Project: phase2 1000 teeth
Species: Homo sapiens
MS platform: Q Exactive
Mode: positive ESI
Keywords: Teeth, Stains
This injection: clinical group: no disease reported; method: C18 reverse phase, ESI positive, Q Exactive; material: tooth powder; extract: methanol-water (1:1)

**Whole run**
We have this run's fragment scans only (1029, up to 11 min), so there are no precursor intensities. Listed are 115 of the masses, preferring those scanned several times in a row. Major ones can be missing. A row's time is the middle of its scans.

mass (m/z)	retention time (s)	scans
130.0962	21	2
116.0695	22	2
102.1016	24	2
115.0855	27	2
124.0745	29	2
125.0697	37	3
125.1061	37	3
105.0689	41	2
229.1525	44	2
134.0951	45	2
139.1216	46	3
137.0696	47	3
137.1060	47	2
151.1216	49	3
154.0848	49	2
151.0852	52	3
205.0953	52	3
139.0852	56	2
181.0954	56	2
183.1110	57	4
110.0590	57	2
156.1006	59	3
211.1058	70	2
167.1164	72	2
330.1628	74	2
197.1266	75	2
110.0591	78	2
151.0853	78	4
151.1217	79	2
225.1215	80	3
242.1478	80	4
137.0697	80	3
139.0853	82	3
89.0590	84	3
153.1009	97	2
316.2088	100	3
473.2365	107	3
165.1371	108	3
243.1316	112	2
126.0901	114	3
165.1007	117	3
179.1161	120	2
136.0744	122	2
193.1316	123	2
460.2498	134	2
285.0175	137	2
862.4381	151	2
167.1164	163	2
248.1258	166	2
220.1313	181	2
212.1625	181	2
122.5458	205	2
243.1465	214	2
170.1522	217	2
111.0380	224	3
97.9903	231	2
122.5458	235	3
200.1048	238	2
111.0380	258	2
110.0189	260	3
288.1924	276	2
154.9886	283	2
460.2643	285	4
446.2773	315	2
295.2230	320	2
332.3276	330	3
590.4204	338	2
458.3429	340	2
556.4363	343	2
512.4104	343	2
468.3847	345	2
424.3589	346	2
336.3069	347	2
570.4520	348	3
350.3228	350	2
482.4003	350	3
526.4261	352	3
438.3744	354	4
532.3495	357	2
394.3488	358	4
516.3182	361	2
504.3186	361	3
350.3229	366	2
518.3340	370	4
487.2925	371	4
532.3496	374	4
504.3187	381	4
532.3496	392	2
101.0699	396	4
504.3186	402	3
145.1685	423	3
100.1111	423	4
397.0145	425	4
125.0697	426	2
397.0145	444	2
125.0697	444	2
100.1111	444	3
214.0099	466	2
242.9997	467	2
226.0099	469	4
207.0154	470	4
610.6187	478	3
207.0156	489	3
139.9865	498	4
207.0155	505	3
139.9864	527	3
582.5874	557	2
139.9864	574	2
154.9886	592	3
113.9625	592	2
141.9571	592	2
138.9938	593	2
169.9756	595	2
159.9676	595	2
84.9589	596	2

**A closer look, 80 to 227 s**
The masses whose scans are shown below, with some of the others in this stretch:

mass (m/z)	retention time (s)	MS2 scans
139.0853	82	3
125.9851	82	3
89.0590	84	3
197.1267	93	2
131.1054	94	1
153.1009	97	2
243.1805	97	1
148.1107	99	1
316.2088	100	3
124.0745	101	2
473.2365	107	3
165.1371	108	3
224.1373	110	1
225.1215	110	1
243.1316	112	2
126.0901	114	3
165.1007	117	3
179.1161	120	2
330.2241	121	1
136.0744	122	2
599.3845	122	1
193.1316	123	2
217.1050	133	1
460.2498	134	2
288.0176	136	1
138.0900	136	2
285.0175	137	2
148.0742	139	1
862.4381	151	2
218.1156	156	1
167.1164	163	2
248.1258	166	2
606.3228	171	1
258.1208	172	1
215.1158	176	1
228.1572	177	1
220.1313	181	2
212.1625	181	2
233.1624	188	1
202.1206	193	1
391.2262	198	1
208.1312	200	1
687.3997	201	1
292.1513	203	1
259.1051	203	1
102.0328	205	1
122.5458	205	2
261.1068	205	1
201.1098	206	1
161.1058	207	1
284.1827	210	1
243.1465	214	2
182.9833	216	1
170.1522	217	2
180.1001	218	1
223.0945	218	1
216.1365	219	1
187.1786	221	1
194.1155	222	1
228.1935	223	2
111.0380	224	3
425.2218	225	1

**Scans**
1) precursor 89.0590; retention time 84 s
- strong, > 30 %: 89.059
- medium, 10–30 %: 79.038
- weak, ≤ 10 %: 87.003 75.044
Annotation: C4H9O2+; most likely C4H8O2 as [M+H]+. No structure assigned.

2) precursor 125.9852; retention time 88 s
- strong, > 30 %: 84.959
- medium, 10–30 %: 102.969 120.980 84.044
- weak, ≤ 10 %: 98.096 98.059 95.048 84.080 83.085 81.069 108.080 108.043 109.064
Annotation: Likely calcium adduct ion: CaC3H4NO2+. Confidence 0.65.

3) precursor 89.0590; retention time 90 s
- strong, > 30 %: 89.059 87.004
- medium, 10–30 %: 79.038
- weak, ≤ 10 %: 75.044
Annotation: C4H9O2+; most likely C4H8O2 as [M+H]+. No structure assigned.

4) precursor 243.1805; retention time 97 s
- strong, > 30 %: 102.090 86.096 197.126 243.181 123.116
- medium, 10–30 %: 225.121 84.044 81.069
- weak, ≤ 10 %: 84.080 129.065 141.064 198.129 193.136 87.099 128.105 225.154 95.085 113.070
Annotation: By mass alone: 141.064 C6H9N2O2+, 129.065 C5H9N2O2+, 123.116 C9H15+, 102.090 C5H12NO+, 86.096 C5H12N+, 84.080 C5H10N+, 84.044 C4H6NO+. Commonly read as 86.096 (leucine or isoleucine immonium), 84.044 (glutamate or glutamine fragment), though other structures fit. No confident formula. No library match.

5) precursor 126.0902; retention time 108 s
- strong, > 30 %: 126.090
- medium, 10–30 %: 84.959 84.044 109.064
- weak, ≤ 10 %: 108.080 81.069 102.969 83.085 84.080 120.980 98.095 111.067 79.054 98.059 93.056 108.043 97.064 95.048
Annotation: C7H12NO+; most likely C7H11NO as [M+H]+. No structure assigned. Confidence 0.85.
Assigned peaks: 126.090: precursor; 109.064: C7H9O+ (NH3 lost); 108.080: C7H10N+ (H2O lost); 98.095: C6H12N+ (CO lost); 98.059: C5H8NO+ (C2H4 lost); 97.064: C6H9O+ (CH3N lost); 84.080: C5H10N+ (C2H2O lost); 84.044: C4H6NO+ (C3H6 lost); 83.085: C6H11+ (HNCO lost); 81.069: C6H9+ (CH3NO lost); 79.054: C6H7+ (CH5NO lost)

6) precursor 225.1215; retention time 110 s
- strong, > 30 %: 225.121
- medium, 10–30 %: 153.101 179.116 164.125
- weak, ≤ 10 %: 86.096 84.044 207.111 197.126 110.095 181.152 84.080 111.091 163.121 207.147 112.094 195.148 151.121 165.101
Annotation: Ion formula probably C11H17N2O3+. Confidence 0.78.
Assigned peaks: 225.121: precursor; 207.111: C11H15N2O2+ (H2O lost); 197.126: C10H17N2O2+ (CO lost); 179.116: C10H15N2O+ (CH2O2 lost); 165.101: C9H13N2O+ (C2H4O2 lost); 163.121: C10H15N2+ (CH2O3 lost); 153.101: C8H13N2O+ (C3H4O2 lost); 151.121: C9H15N2+ (C2H2O3 lost); 111.091: C6H11N2+ (C5H6O3 lost); 110.095: C7H12N+ (C4H5NO3 lost); 86.096: C5H12N+ (C6H5NO3 lost); 84.080: C5H10N+ (C6H7NO3 lost); 84.044: C4H6NO+ (C7H11NO2 lost)

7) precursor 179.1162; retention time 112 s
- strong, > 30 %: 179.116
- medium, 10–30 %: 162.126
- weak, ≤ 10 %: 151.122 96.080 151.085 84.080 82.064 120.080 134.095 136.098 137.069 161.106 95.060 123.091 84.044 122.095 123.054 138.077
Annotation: The ion is C10H15N2O+. Confidence 0.93.
Assigned peaks: 179.116: precursor; 161.106: C10H13N2+ (H2O lost); 151.122: C9H15N2+ (CO lost); 151.085: C8H11N2O+ (C2H4 lost); 138.077: C7H10N2O+•; 137.069: C7H9N2O+ (C3H6 lost); 136.098: C8H12N2+•; 134.095: C9H12N+ (CH3NO lost); 123.091: C7H11N2+ (C3H4O lost); 123.054: C6H7N2O+ (C4H8 lost); 122.095: C8H12N+ (C2H3NO lost); 120.080: C8H10N+ (C2H5NO lost); 96.080: C6H10N+ (C4H5NO lost); 95.060: C5H7N2+ (C5H8O lost); 84.080: C5H10N+ (C5H5NO lost); 84.044: C4H6NO+ (C6H9N lost); 82.064: C5H8N+ (C5H7NO lost)

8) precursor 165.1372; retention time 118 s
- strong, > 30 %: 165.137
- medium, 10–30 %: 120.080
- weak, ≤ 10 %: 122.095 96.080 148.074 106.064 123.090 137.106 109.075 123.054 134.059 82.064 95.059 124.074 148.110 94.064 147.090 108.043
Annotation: C10H17N2+; most likely C10H16N2 as [M+H]+. No structure assigned. Confidence 0.87.
Assigned peaks: 165.137: precursor; 148.110: C10H14N+ (NH3 lost); 137.106: C8H13N2+ (C2H4 lost); 123.090: C7H11N2+ (C3H6 lost); 122.095: C8H12N+ (C2H5N lost); 120.080: C8H10N+ (C2H7N lost); 109.075: C6H9N2+ (C4H8 lost); 106.064: C7H8N+ (C3H9N lost); 96.080: C6H10N+ (C4H7N lost); 95.059: C5H7N2+ (C5H10 lost); 94.064: C6H8N+ (C4H9N lost); 82.064: C5H8N+ (C5H9N lost)

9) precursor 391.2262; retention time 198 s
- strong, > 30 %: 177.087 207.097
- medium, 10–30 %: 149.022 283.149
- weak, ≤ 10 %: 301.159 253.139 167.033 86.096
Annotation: [M+H]+ of C15H30N6O6, probably Hexa(methoxymethyl)melamine, COCN(COC)c1nc(N(COC)COC)nc(N(COC)COC)n1. Confidence 0.79. Class: Organonitrogen compounds.
Candidates for C15H30N6O6 [M+H]+, with the chance of each: Hexa(methoxymethyl)melamine, COCN(COC)c1nc(N(COC)COC)nc(N(COC)COC)n1: 79%; other: 21%
Assigned peaks: 301.159: C11H21N6O4+ (C4H10O2 lost); 207.097: C8H11N6O+; 177.087: C7H9N6+; 149.022: C8H5O3+

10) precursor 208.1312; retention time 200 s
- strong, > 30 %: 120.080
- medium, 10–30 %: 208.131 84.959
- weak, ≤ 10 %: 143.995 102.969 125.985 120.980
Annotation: Ion formula probably C12H18NO2+. Confidence 0.81.
Assigned peaks: 208.131: precursor; 120.080: C8H10N+ (C4H8O2 lost)

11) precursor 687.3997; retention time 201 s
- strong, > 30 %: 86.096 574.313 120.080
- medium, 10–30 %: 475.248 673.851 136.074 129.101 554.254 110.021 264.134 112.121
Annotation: C33H56N6NaO8+; most likely C33H56N6O8 as [M+Na]+. No structure assigned. This scan alone may not settle the call. Confidence 0.87.
Assigned peaks: 574.313: C27H45N5NaO7+ (C6H11NO lost); 264.134: C16H19NNaO+; 136.074: C8H10NO+; 129.101: C6H13N2O+; 120.080: C8H10N+; 110.021: C3H5NNaO2+; 86.096: C5H12N+

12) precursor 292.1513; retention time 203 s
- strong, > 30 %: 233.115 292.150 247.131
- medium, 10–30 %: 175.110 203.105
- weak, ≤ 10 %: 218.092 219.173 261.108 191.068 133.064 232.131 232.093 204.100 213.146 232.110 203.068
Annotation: Losses from the precursor: CH3NO to 247.131. Candidate ion formulas, none certain: C16H22NO4+ 0.73. Assuming C16H22NO4+: assigned product ions: 247.131 C15H19O3+, 233.115 C14H17O3+, 232.131 C14H18NO2+, 203.105 C13H15O2+, 191.068 C11H11O3+, 175.110 C12H15O+, 133.064 C9H9O+. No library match.

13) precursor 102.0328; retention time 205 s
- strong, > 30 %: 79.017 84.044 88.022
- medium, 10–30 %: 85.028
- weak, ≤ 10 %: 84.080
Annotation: No confident formula. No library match.

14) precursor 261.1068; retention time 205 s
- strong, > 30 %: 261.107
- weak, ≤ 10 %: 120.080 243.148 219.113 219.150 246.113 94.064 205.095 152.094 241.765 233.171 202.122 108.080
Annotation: By mass alone: 94.064 C6H8N+. No confident formula. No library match.

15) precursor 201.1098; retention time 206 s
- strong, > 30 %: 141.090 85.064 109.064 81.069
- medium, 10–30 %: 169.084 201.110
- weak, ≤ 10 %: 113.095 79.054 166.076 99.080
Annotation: C10H17O4+; most likely C10H16O4 as [M+H]+. No structure assigned. Confidence 0.76.
Candidates for C10H16O4 [M+H]+, with the chance of each: dimethyl cyclohexanedicarboxylate, COC(=O)C1CCC(C(=O)OC)CC1: 6%; dimethyl (E)-2,5-dimethylhex-2-enedioate, COC(=O)C(C)=CCC(C)C(=O)OC: 5%; other: 89%
Assigned peaks: 201.110: precursor; 169.084: C9H13O3+ (CH4O lost); 141.090: C8H13O2+ (C2H4O2 lost); 113.095: C7H13O+ (C3H4O3 lost); 109.064: C7H9O+ (C3H8O3 lost); 85.064: C5H9O+ (C5H8O3 lost); 81.069: C6H9+ (C4H8O4 lost); 79.054: C6H7+ (C4H10O4 lost)

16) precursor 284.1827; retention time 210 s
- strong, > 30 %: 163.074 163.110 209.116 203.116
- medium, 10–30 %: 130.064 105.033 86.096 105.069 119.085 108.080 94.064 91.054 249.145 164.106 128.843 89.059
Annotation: The ion is C15H26NO4+. This scan alone may not settle the call. Confidence 0.91.
Assigned peaks: 209.116: C12H17O3+ (C3H9NO lost); 164.106: C10H14NO+ (C5H12O3 lost); 163.110: C11H15O+ (C4H11NO3 lost); 130.064: C9H8N+; 119.085: C9H11+ (C6H15NO4 lost); 108.080: C7H10N+ (C8H16O4 lost); 105.069: C8H9+ (C7H17NO4 lost); 105.033: C7H5O+; 94.064: C6H8N+ (C9H18O4 lost); 91.054: C7H7+ (C8H19NO4 lost); 86.096: C5H12N+ (C10H14O4 lost)

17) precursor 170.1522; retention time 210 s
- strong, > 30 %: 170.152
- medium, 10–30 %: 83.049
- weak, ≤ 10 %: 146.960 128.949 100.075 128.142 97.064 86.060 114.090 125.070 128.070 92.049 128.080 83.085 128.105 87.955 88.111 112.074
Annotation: C10H20NO+; most likely C10H19NO as [M+H]+. No structure assigned. Confidence 0.89.
Candidates for C10H19NO [M+H]+, with the chance of each: 3-methyl-N-(3-methylbutyl)but-2-enamide, CC(C)=CC(=O)NCCC(C)C: 7%; CCC(C)CNC(=O)C=C(C)C (in silico): 3%; other: 90%
Assigned peaks: 170.152: precursor; 128.142: C8H18N+ (C2H2O lost); 128.105: C7H14NO+ (C3H6 lost); 114.090: C6H12NO+ (C4H8 lost); 112.074: C6H10NO+ (C4H10 lost); 100.075: C5H10NO+ (C5H10 lost); 97.064: C6H9O+ (C4H11N lost); 88.111: C5H14N+ (C5H6O lost); 86.060: C4H8NO+ (C6H12 lost); 83.085: C6H11+ (C4H9NO lost); 83.049: C5H7O+ (C5H13N lost)

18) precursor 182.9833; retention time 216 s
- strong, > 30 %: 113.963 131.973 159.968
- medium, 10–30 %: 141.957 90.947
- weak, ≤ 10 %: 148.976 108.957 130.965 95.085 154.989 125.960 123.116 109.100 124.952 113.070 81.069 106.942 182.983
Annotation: Reads as inorganic or metal-containing ion. Confidence 0.80.

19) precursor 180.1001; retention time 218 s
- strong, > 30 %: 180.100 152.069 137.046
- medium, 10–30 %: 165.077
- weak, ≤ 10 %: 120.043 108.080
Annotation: [M+H]+ of C10H13NO2; best candidate, uncertain: ethyl 4-(methylamino)benzoate, CCOC(=O)c1ccc(NC)cc1. Confidence 0.54. Class: Benzene and substituted derivatives.
Candidates for C10H13NO2 [M+H]+, with the chance of each: ethyl 4-(methylamino)benzoate, CCOC(=O)c1ccc(NC)cc1: 54%; other: 46%
Assigned peaks: 180.100: precursor; 165.077: C9H11NO2+•; 152.069: C8H10NO2+ (C2H4 lost); 137.046: C7H7NO2+•; 120.043: C7H6NO+ (C3H8O lost)

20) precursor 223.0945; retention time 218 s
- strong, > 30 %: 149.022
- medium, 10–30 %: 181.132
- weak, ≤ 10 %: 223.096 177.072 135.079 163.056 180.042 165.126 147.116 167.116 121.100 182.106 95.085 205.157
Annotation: [M+H]+ of C12H14O4; best candidate, uncertain: Monobutyl phthalate, CCCCOC(=O)c1ccccc1C(=O)O. This scan alone may not settle the call. Confidence 0.54.
Candidates for C12H14O4 [M+H]+, with the chance of each: Monobutyl phthalate, CCCCOC(=O)c1ccccc1C(=O)O: 54%; Diethyl phthalate, CCOC(=O)c1ccccc1C(=O)OCC: 16%; other: 30%
Assigned peaks: 223.096: precursor; 149.022: C8H5O3+ (C4H10O lost); 135.079: C9H11O+ (C3H4O3 lost)

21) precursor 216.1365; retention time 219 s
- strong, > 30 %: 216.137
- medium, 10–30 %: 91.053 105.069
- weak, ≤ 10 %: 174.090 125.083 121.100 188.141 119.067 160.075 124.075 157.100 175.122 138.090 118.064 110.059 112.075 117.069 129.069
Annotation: C14H18NO+; most likely C14H17NO as [M+H]+. No structure assigned. Confidence 0.80.
Assigned peaks: 216.137: precursor; 188.141: C13H18N+ (CO lost); 174.090: C11H12NO+ (C3H6 lost); 160.075: C10H10NO+ (C4H8 lost); 157.100: C12H13+ (C2H5NO lost); 138.090: C8H12NO+ (C6H6 lost); 129.069: C10H9+ (C4H9NO lost); 124.075: C7H10NO+ (C7H8 lost); 121.100: C9H13+ (C5H5NO lost); 118.064: C8H8N+ (C6H10O lost); 117.069: C9H9+ (C5H9NO lost); 112.075: C6H10NO+ (C8H8 lost); 110.059: C6H8NO+ (C8H10 lost); 105.069: C8H9+ (C6H9NO lost); 91.053: C7H7+ (C7H11NO lost)

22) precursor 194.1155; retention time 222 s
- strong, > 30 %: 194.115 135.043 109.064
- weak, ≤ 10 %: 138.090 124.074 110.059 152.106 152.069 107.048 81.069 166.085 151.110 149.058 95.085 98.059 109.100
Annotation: C11H16NO2+; most likely C11H15NO2 as [M+H]+. No structure assigned. Confidence 0.84.
Assigned peaks: 194.115: precursor; 166.085: C9H12NO2+ (C2H4 lost); 152.106: C9H14NO+ (C2H2O lost); 152.069: C8H10NO2+ (C3H6 lost); 138.090: C8H12NO+ (C3H4O lost); 135.043: C8H7O2+ (C3H9N lost); 124.074: C7H10NO+ (C4H6O lost); 110.059: C6H8NO+ (C5H8O lost); 109.064: C7H9O+ (C4H7NO lost); 107.048: C7H7O+ (C4H9NO lost); 81.069: C6H9+ (C5H7NO2 lost)

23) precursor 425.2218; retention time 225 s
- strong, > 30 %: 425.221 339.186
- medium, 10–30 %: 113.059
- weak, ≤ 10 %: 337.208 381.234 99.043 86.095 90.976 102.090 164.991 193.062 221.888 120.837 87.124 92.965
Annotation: C19H34N2NaO7+; most likely C19H34N2O7 as [M+Na]+. No structure assigned. Confidence 0.86. Class: Carboxylic acids and derivatives.
Candidates for C19H34N2O7 [M+Na]+, with the chance of each: C=C(C)C(=O)OCCOC(=O)NCC(C)(C)CC(C)CCNC(=O)OCCO: 11%; C=C(C)C(=O)OCCOC(=O)NCCC(C)CC(C)(C)CNC(=O)OCCO: 9%; C=C(C)C(=O)OCCOC(=O)NCC(C)CC(C)(C)CCNC(=O)OCCO (in silico): 7%; C=C(C)C(=O)OCCOC(=O)NCCC(C)(C)CC(C)CNC(=O)OCCO (in silico): 6%; other: 67%
Assigned peaks: 425.221: precursor; 381.234: C18H34N2NaO5+ (CO2 lost); 339.186: C15H28N2NaO5+ (C4H6O2 lost); 337.208: C18H29N2O4+; 113.059: C6H9O2+; 102.090: C5H12NO+; 99.043: C5H7O2+; 86.095: C5H12N+

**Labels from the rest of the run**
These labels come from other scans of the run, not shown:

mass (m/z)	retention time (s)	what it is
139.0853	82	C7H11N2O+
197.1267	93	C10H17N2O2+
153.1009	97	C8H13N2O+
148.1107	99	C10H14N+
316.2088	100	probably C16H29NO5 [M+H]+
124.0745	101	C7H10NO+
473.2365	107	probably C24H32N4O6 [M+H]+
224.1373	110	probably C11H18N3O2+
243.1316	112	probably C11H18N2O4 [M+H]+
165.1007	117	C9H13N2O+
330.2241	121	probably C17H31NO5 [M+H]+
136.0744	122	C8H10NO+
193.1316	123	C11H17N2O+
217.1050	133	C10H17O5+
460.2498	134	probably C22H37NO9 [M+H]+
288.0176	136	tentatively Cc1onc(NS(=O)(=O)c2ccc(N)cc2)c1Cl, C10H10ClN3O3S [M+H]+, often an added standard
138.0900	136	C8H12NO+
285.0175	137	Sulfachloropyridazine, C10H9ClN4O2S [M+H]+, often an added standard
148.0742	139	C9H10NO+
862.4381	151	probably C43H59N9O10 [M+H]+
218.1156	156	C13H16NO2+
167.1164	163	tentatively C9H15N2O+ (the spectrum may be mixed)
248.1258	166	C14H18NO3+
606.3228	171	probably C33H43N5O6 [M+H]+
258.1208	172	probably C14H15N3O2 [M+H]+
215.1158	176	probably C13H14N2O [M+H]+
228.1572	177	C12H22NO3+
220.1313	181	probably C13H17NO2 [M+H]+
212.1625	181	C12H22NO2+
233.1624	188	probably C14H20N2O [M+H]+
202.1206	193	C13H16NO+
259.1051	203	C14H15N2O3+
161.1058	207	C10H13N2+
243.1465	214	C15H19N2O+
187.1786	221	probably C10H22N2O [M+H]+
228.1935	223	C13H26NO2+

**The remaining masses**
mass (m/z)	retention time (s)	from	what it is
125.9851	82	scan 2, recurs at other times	probably a calcium adduct ion (perhaps background, or a peak's tail)
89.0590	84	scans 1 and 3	probably C4H8O2 [M+H]+
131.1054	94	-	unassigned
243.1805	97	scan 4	unassigned
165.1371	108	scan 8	probably C10H16N2 [M+H]+
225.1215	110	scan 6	tentatively C11H17N2O3+
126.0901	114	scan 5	probably C7H11NO [M+H]+
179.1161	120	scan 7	C10H15N2O+
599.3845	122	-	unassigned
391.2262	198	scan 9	likely Hexa(methoxymethyl)melamine, C15H30N6O6 [M+H]+, usually a lab contaminant
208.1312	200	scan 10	tentatively C12H18NO2+
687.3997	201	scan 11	probably C33H56N6O8 [M+Na]+
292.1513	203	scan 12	unassigned
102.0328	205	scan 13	unassigned
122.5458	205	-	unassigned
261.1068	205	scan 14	unassigned
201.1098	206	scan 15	probably C10H16O4 [M+H]+
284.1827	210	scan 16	probably C15H26NO4+
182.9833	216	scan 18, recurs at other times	probably an inorganic or metal-containing ion (perhaps background, or a peak's tail)
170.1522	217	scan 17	probably C10H19NO [M+H]+
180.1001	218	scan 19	tentatively ethyl 4-(methylamino)benzoate, C10H13NO2 [M+H]+
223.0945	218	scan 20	tentatively Monobutyl phthalate, C12H14O4 [M+H]+, usually a lab contaminant
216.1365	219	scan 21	probably C14H17NO [M+H]+
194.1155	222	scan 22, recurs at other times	probably C11H15NO2 [M+H]+ (perhaps background, or a peak's tail)
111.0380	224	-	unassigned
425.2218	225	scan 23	probably C19H34N2O7 [M+Na]+